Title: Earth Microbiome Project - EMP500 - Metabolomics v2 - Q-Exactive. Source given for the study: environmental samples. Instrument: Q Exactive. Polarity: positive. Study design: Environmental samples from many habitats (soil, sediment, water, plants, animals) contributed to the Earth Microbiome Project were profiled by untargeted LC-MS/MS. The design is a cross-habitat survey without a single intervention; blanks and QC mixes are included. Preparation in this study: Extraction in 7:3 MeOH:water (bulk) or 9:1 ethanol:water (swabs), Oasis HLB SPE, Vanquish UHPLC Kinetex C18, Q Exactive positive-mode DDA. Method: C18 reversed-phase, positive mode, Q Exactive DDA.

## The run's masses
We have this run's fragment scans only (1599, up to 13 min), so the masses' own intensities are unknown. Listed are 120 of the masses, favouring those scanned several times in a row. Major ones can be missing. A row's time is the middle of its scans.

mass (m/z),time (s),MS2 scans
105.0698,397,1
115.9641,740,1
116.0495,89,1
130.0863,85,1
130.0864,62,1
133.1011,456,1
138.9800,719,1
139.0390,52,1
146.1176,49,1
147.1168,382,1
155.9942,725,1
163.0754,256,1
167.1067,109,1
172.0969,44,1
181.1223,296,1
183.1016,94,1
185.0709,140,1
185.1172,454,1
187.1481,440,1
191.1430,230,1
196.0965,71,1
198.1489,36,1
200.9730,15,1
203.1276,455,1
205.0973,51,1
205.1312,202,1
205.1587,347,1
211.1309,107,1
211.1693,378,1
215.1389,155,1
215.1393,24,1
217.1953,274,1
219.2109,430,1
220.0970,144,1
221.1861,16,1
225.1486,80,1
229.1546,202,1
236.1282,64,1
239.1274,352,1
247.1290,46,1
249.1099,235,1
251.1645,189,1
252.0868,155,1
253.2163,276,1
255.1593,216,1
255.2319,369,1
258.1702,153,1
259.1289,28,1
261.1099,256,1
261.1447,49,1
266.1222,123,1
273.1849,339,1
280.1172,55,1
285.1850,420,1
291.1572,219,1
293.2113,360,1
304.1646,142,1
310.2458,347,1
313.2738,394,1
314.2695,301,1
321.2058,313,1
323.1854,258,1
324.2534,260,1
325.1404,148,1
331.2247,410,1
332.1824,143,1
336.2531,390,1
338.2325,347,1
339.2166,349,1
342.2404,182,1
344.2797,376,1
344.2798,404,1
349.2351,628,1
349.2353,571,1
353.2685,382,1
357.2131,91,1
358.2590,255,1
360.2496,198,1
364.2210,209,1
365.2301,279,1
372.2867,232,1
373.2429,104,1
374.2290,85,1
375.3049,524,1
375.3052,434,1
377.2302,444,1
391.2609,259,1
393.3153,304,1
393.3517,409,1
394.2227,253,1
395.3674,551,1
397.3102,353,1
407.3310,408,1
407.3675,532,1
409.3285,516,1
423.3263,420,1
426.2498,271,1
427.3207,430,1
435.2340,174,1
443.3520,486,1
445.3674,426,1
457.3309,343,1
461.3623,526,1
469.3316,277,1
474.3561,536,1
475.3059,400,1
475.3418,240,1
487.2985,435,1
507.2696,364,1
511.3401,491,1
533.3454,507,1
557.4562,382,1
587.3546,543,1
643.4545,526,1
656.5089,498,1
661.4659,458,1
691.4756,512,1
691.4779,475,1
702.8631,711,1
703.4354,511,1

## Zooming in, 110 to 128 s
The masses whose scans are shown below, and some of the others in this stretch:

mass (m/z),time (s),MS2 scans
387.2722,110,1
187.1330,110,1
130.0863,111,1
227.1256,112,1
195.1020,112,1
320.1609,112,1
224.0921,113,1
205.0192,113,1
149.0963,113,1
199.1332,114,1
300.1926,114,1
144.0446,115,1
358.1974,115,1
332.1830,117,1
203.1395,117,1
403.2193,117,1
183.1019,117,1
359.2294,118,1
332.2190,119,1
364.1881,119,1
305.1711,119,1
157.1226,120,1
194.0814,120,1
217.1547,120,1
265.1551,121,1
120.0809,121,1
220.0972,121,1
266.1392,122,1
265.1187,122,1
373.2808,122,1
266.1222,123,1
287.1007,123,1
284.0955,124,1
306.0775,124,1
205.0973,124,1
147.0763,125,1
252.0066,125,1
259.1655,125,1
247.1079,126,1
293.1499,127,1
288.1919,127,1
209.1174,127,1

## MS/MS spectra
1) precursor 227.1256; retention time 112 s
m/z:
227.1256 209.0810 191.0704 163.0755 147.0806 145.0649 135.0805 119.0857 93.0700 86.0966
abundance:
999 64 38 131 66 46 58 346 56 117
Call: Small ions: 86.0966 C5H12N+. Often a marker: 86.0966 (leucine or isoleucine immonium); isomers are possible. No formula scored well. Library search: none.

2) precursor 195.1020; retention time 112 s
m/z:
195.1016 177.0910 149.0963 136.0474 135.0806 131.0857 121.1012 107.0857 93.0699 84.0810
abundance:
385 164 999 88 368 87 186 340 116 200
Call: Losses from the precursor: H2O to 177.0910, CH2O2 to 149.0963, C2H4O2 to 135.0806. Small ions: 149.0963 C10H13O+, 135.0806 C9H11O+, 107.0857 C8H11+, 93.0699 C7H9+, 84.0810 C5H10N+. Often a marker: 84.0810 (lysine or pipecolate immonium); isomers are possible. No formula scored well. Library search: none.

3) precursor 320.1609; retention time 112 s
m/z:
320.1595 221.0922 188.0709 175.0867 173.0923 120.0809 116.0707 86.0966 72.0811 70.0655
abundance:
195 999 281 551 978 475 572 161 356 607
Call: [M+H]+ of C16H21N3O4; a weak lead is Pro-Gly-Phe, O=C(CNC(=O)C1CCCN1)NC(Cc1ccccc1)C(=O)O or something close to it. A better scan would help confirm this. Confidence 0.57.

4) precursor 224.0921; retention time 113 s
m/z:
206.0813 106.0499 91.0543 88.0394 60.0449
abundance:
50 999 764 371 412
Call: C11H14NO4+; most likely C11H13NO4 as [M+H]+. No structure assigned. Confidence 0.99.
Candidates for C11H13NO4 [M+H]+, with the chance of each:
- phenylacetylserine, O=C(Cc1ccccc1)NC(CO)C(=O)O (0.23)
- other (0.77)

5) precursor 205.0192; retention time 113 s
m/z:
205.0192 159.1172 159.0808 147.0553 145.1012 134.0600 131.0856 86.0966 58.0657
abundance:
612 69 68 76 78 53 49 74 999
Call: No formula scored well. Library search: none.

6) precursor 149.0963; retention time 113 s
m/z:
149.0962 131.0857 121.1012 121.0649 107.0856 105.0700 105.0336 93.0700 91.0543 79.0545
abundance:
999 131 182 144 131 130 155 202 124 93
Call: Composition C10H13O+; not identified further. Confidence 1.00.

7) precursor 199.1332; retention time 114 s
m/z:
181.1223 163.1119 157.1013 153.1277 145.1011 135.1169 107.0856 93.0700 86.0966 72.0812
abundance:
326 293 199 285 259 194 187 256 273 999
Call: Losses from the precursor: H2O to 181.1223, 2 H2O to 163.1119, CH2O2 to 153.1277. Small ions: 153.1277 C10H17O+, 107.0856 C8H11+, 93.0700 C7H9+. No formula scored well. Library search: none.

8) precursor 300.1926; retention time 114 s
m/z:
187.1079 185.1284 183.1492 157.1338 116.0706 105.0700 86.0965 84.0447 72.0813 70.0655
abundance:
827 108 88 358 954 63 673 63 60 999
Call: Fragment formulas: 187.1079 C8H15N2O3+, 185.1284 C9H17N2O2+, 157.1338 C8H17N2O+, 116.0706 C5H10NO2+, 86.0965 C5H12N+, 70.0655 C4H8N+. C14H26N3O4+; most likely C14H25N3O4 as [M+H]+. No structure assigned. Confidence 0.96.

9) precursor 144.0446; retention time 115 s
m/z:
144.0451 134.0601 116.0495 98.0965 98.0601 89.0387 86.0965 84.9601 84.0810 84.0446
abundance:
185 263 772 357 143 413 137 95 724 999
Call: Losses from the precursor: CO to 116.0495. Composition C9H6NO+; not identified further.

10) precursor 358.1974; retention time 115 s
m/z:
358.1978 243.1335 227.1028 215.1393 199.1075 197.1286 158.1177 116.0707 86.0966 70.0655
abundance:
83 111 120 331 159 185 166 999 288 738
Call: C16H28N3O6+; most likely C16H27N3O6 as [M+H]+. No structure assigned. Confidence 0.98. Likely class: Carboxylic acids and derivatives.
Candidates for C16H27N3O6 [M+H]+, with the chance of each:
- Glu-Leu-Pro, CC(C)CC(NC(=O)C(N)CCC(=O)O)C(=O)N1CCCC1C(=O)O (0.09)
- Ile-Glu-Pro, CCC(C)C(N)C(=O)NC(CCC(=O)O)C(=O)N1CCCC1C(=O)O (0.05)
- Leu-Glu-Pro, CC(C)CC(N)C(=O)NC(CCC(=O)O)C(=O)N1CCCC1C(=O)O (0.04)
- Glu-Ile-Pro, CCC(C)C(NC(=O)C(N)CCC(=O)O)C(=O)N1CCCC1C(=O)O (0.03)
- other (0.79)

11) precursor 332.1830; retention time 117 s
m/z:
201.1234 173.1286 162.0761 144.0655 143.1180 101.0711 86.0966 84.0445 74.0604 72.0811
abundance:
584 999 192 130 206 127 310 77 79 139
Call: C14H26N3O6+; most likely C14H25N3O6 as [M+H]+. No structure assigned. Confidence 0.95.

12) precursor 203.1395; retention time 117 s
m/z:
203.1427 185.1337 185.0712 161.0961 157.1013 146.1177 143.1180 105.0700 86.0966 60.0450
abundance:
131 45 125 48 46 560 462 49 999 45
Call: Losses from the precursor: C2H4O2 to 143.1180. [M+H]+ of C9H18N2O3; a weak lead is methyl (2S)-2-[(2-aminoacetyl)amino]-4-methylpentanoate, COC(=O)C(CC(C)C)NC(=O)CN or something close to it. Confidence 0.63. Likely class: Carboxylic acids and derivatives.

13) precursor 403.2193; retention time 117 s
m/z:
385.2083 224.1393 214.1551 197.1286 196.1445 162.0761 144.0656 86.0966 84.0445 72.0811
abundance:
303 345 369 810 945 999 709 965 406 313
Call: C17H31N4O7+; most likely C17H30N4O7 as [M+H]+. No structure assigned. Confidence 0.99.

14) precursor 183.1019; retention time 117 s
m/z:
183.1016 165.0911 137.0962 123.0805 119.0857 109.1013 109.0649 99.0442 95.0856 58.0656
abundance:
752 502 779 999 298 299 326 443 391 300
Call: Losses from the precursor: H2O to 165.0911, CH2O2 to 137.0962, C2H4O2 to 123.0805, C2H2O3 to 109.1013. Small ions: 165.0911 C10H13O2+, 137.0962 C9H13O+, 123.0805 C8H11O+, 99.0442 C5H7O2+, 95.0856 C7H11+. No formula scored well. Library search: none.

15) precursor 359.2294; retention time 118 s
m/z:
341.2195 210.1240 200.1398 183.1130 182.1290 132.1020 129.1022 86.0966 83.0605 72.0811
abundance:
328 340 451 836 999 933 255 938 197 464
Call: Losses from the precursor: H2O to 341.2195. Fragment formulas: 182.1290 C9H16N3O+, 86.0966 C5H12N+. [M+H]+ of C16H30N4O5; a weak lead is Gln-Val-Leu, CC(C)CC(NC(=O)C(NC(=O)C(N)CCC(N)=O)C(C)C)C(=O)O or something close to it. Confidence 0.52.
Candidates for C16H30N4O5 [M+H]+, with the chance of each:
- Gln-Val-Leu, CC(C)CC(NC(=O)C(NC(=O)C(N)CCC(N)=O)C(C)C)C(=O)O (0.33)
- Gln-Val-Ile, CCC(C)C(NC(=O)C(NC(=O)C(N)CCC(N)=O)C(C)C)C(=O)O (0.12)
- other (0.55)

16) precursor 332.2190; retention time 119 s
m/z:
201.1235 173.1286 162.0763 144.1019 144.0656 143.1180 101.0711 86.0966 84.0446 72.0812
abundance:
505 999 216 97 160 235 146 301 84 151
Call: Fragments: 201.1235 C9H17N2O3+, 173.1286 C8H17N2O2+, 162.0763 C6H12NO4+, 144.0656 C6H10NO3+, 143.1180 C7H15N2O+, 86.0966 C5H12N+. C15H30N3O5+; most likely C15H29N3O5 as [M+H]+. No structure assigned. Confidence 0.92.
Candidates for C15H29N3O5 [M+H]+, with the chance of each:
- Thr-Val-Leu, CC(C)CC(NC(=O)C(NC(=O)C(N)C(C)O)C(C)C)C(=O)O (0.21)
- Thr-Val-Ile, CCC(C)C(NC(=O)C(NC(=O)C(N)C(C)O)C(C)C)C(=O)O (0.09)
- other (0.70)

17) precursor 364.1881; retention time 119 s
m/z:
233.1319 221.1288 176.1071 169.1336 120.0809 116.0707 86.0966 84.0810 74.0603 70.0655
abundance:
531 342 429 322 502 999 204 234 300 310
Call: Likely Phe-Thr-Pro, CC(O)C(NC(=O)C(N)Cc1ccccc1)C(=O)N1CCCC1C(=O)O or a close isomer (C18H25N3O5, [M+H]+). Confidence 0.70. Likely class: Carboxylic acids and derivatives.

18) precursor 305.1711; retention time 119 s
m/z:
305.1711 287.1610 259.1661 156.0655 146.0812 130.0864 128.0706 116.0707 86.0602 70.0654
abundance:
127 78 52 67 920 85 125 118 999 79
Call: C13H25N2O6+; most likely C13H24N2O6 as [M+H]+. No structure assigned. Confidence 0.96.

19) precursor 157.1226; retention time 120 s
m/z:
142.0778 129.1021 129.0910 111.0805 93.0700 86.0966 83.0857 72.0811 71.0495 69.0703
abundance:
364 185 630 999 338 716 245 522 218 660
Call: Losses from the precursor: C2H4 to 129.0910, C2H6O to 111.0805. Small ions: 129.0910 C7H13O2+, 111.0805 C7H11O+, 86.0966 C5H12N+, 83.0857 C6H11+, 69.0703 C5H9+. Often a marker: 86.0966 (leucine or isoleucine immonium); isomers are possible. No formula scored well. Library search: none.

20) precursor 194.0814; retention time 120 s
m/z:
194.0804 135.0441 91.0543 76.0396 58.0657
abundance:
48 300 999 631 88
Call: Best structure, with high confidence: Phenylacetylglycine, O=C(O)CNC(=O)Cc1ccccc1 (C10H11NO3, [M+H]+). Confidence 0.93.
Candidates for C10H11NO3 [M+H]+, with the chance of each:
- Phenylacetylglycine, O=C(O)CNC(=O)Cc1ccccc1 (0.93)
- other (0.07)

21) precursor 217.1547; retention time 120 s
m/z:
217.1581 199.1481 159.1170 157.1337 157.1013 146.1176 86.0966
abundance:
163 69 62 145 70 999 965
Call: Assigned ions: 157.1337 C8H17N2O+, 146.1176 C7H16NO2+, 86.0966 C5H12N+. C10H21N2O3+; most likely C10H20N2O3 as [M+H]+. No structure assigned. Confidence 1.00.

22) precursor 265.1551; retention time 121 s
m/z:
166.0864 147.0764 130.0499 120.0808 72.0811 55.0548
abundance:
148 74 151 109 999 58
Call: Likely Valylphenylalanine, CC(C)C(N)C(=O)NC(Cc1ccccc1)C(=O)O or a close isomer (C14H20N2O3, [M+H]+). Confidence 0.72. Likely class: Carboxylic acids and derivatives.

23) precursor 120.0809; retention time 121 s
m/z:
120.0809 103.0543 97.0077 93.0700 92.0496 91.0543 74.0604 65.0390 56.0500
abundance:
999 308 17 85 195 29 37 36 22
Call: Peaks explained: 103.0543 C8H7+, 93.0700 C7H9+, 92.0496 C6H6N+, 91.0543 C7H7+, 65.0390 C5H5+, 56.0500 C3H6N+. Composition C8H10N+; not identified further. Possibly formed in the source. Confidence 1.00.

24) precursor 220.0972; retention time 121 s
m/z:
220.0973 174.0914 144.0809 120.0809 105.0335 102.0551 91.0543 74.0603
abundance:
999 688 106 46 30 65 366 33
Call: Assigned product ions: 174.0914 C11H12NO+, 144.0809 C10H10N+, 102.0551 C4H8NO2+, 91.0543 C7H7+. Composition C12H14NO3+; not identified further. Confidence 1.00.

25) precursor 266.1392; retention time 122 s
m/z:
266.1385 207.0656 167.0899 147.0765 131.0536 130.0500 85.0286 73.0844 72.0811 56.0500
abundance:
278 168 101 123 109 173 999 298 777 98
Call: Composition C14H20NO4+; not identified further. Confidence 1.00.

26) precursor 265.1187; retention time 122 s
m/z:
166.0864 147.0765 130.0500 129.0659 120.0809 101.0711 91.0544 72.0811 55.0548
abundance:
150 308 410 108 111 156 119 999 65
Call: Best structure, with high confidence: Phenylacetylglutamine, NC(=O)CCC(NC(=O)Cc1ccccc1)C(=O)O (C13H16N2O4, [M+H]+). Confidence 0.94. Likely class: Carboxylic acids and derivatives.
Candidates for C13H16N2O4 [M+H]+, with the chance of each:
- Phenylacetylglutamine, NC(=O)CCC(NC(=O)Cc1ccccc1)C(=O)O (0.94)
- other (0.06)

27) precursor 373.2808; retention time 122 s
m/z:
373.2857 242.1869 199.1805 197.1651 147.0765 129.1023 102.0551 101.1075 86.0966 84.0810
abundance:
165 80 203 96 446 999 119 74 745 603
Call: Peaks explained: 147.0765 C5H11N2O3+, 129.1023 C6H13N2O+, 86.0966 C5H12N+, 84.0810 C5H10N+. [M+H]+ of C18H36N4O4; a weak lead is Leu-Lys-Leu, CC(C)CC(N)C(=O)NC(CCCCN)C(=O)NC(CC(C)C)C(=O)O or something close to it. Confidence 0.51.

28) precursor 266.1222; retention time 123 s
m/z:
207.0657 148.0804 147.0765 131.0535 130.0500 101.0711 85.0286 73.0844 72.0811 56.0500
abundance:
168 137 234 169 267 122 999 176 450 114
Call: [M+H]+ of C13H16N2O4, probably Phenylacetylglutamine, NC(=O)CCC(NC(=O)Cc1ccccc1)C(=O)O. The selected precursor is its M+1 isotope peak. Confidence 0.83.

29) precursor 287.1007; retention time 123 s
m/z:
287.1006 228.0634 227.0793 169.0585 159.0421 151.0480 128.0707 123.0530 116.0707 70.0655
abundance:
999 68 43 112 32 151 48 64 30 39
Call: Elutes with scan 26, and together they fit one molecule, C13H16N2O4, as [M+H]+ there and [M+Na]+ here. Without that clue: Losses from the precursor: C2H4O2 to 227.0793. Small ions: 128.0707 C6H10NO2+, 116.0707 C5H10NO2+, 70.0655 C4H8N+. Often a marker: 70.0655 (proline immonium); isomers are possible. Candidate ion formulas, none certain: C13H16N2NaO4+, score 0.10. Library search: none.

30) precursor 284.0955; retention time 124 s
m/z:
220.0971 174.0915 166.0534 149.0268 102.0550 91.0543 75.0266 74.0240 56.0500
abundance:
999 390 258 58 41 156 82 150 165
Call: Peaks explained: 220.0971 C12H14NO3+, 174.0915 C11H12NO+, 166.0534 C5H12NO3S+, 91.0543 C7H7+, 74.0240 C2H4NO2+, 56.0500 C3H6N+. C13H18NO4S+; most likely C13H17NO4S as [M+H]+. No structure assigned. Confidence 0.99. Likely class: Carboxylic acids and derivatives.
Candidates for C13H17NO4S [M+H]+, with the chance of each:
- 4-methylsulfinyl-2-[(2-phenylacetyl)amino]butanoic acid, CS(=O)CCC(NC(=O)Cc1ccccc1)C(=O)O (in silico) (0.22)
- other (0.78)

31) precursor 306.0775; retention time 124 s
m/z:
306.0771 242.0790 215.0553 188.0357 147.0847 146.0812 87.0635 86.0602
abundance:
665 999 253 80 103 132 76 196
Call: Appears at about the same time as scan 30, and the two masses fit one molecule, C13H17NO4S, as [M+H]+ there and [M+Na]+ here. The ion is then C13H17NNaO4S+.

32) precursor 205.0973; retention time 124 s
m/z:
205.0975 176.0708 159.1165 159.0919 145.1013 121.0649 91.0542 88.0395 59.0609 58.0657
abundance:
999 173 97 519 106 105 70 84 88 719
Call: Composition C11H13N2O2+; not identified further. Confidence 0.99.
Candidates for C11H12N2O2 [M+H]+, with the chance of each:
- 2-benzyl-4,5-dihydro-1H-imidazole-5-carboxylic acid, O=C(O)C1CN=C(Cc2ccccc2)N1 (0.06)
- Tryptophan, NC(Cc1c[nH]c2ccccc12)C(=O)O (0.04)
- other (0.90)

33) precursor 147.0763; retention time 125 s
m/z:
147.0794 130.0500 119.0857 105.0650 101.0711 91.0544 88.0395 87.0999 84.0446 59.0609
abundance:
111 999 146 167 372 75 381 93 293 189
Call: C5H11N2O3+; most likely C5H10N2O3 as [M+H]+. No structure assigned. Confidence 0.94.
Candidates for C5H10N2O3 [M+H]+, with the chance of each:
- CC(=O)NCC(N)C(=O)O (0.40)
- 2-acetamido-3-aminopropanoic acid, CC(=O)NC(CN)C(=O)O (0.18)
- other (0.42)

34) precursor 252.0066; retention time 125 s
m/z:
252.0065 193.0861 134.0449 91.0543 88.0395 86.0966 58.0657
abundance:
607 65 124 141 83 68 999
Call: No formula scored well. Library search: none.

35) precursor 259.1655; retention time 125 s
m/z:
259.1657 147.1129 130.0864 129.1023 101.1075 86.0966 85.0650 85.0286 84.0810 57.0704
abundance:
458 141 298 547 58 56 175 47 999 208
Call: Level 3: related to the [M+H]+ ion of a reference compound, CCCC=CC(=O)NC(CCCCN)C(=O)O, with +O (+15.9949 Da). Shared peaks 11, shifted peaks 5. That gives C12H22N2O4 ([M+H]+). Most simply an extra oxygen (hydroxylated or oxidized form), position undetermined. The scaffold is a hypothesis.

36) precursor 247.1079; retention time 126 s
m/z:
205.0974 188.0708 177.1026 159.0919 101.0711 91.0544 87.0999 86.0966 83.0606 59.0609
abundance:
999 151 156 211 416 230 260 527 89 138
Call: Losses from the precursor: C2H2O to 205.0974. C13H15N2O3+; most likely C13H14N2O3 as [M+H]+. No structure assigned. Confidence 0.75.

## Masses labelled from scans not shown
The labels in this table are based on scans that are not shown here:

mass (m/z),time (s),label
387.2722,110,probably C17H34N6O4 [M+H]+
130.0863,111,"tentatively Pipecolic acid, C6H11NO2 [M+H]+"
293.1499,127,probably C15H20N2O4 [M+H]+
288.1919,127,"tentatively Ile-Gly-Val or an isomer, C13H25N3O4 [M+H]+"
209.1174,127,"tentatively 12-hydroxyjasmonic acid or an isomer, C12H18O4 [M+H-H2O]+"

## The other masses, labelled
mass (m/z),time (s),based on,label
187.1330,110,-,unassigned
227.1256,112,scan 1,unassigned
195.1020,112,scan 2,unassigned
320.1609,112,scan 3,"tentatively Pro-Gly-Phe or an isomer, C16H21N3O4 [M+H]+"
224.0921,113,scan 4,probably C11H13NO4 [M+H]+
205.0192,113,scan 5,unassigned
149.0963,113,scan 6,C10H13O+
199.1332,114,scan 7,unassigned
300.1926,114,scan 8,probably C14H25N3O4 [M+H]+
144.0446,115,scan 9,probably C9H6NO+
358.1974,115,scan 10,probably C16H27N3O6 [M+H]+
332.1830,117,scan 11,probably C14H25N3O6 [M+H]+
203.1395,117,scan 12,"tentatively methyl (2S)-2-[(2-aminoacetyl)amino]-4-methylpentanoate or an isomer, C9H18N2O3 [M+H]+"
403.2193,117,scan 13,probably C17H30N4O7 [M+H]+
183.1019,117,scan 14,unassigned
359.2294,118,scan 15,"tentatively Gln-Val-Leu or an isomer, C16H30N4O5 [M+H]+"
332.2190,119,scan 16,probably C15H29N3O5 [M+H]+
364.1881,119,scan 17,"likely Phe-Thr-Pro or an isomer, C18H25N3O5 [M+H]+"
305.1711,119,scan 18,probably C13H24N2O6 [M+H]+
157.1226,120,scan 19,unassigned
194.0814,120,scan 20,"Phenylacetylglycine, C10H11NO3 [M+H]+"
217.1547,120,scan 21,probably C10H20N2O3 [M+H]+
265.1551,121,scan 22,"likely Valylphenylalanine or an isomer, C14H20N2O3 [M+H]+"
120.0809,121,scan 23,C8H10N+
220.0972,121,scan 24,C12H14NO3+
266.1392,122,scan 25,C14H20NO4+
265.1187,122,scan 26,"Phenylacetylglutamine, C13H16N2O4 [M+H]+"
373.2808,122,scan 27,"tentatively Leu-Lys-Leu or an isomer, C18H36N4O4 [M+H]+"
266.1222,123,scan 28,perhaps an isotope peak of C13H17N2O4+
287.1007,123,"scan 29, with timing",probably [M+Na]+ of the molecule that gives 265.1187 (Phenylacetylglutamine)
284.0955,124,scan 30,probably C13H17NO4S [M+H]+
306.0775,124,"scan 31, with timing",probably [M+Na]+ of the molecule that gives 284.0955 (C13H17NO4S)
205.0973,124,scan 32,C11H13N2O2+
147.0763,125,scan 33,probably C5H10N2O3 [M+H]+
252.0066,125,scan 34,unassigned
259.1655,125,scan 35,probably C12H22N2O4 [M+H]+
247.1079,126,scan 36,probably C13H14N2O3 [M+H]+

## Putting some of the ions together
- At 122 s, 2 masses probably come from one molecule, Phenylacetylglutamine (C13H16N2O4): 265.1187 [M+H]+ and 287.1007 [M+Na]+.
- At 124 s, 2 masses probably come from one molecule, C13H17NO4S: 284.0955 [M+H]+ and 306.0775 [M+Na]+.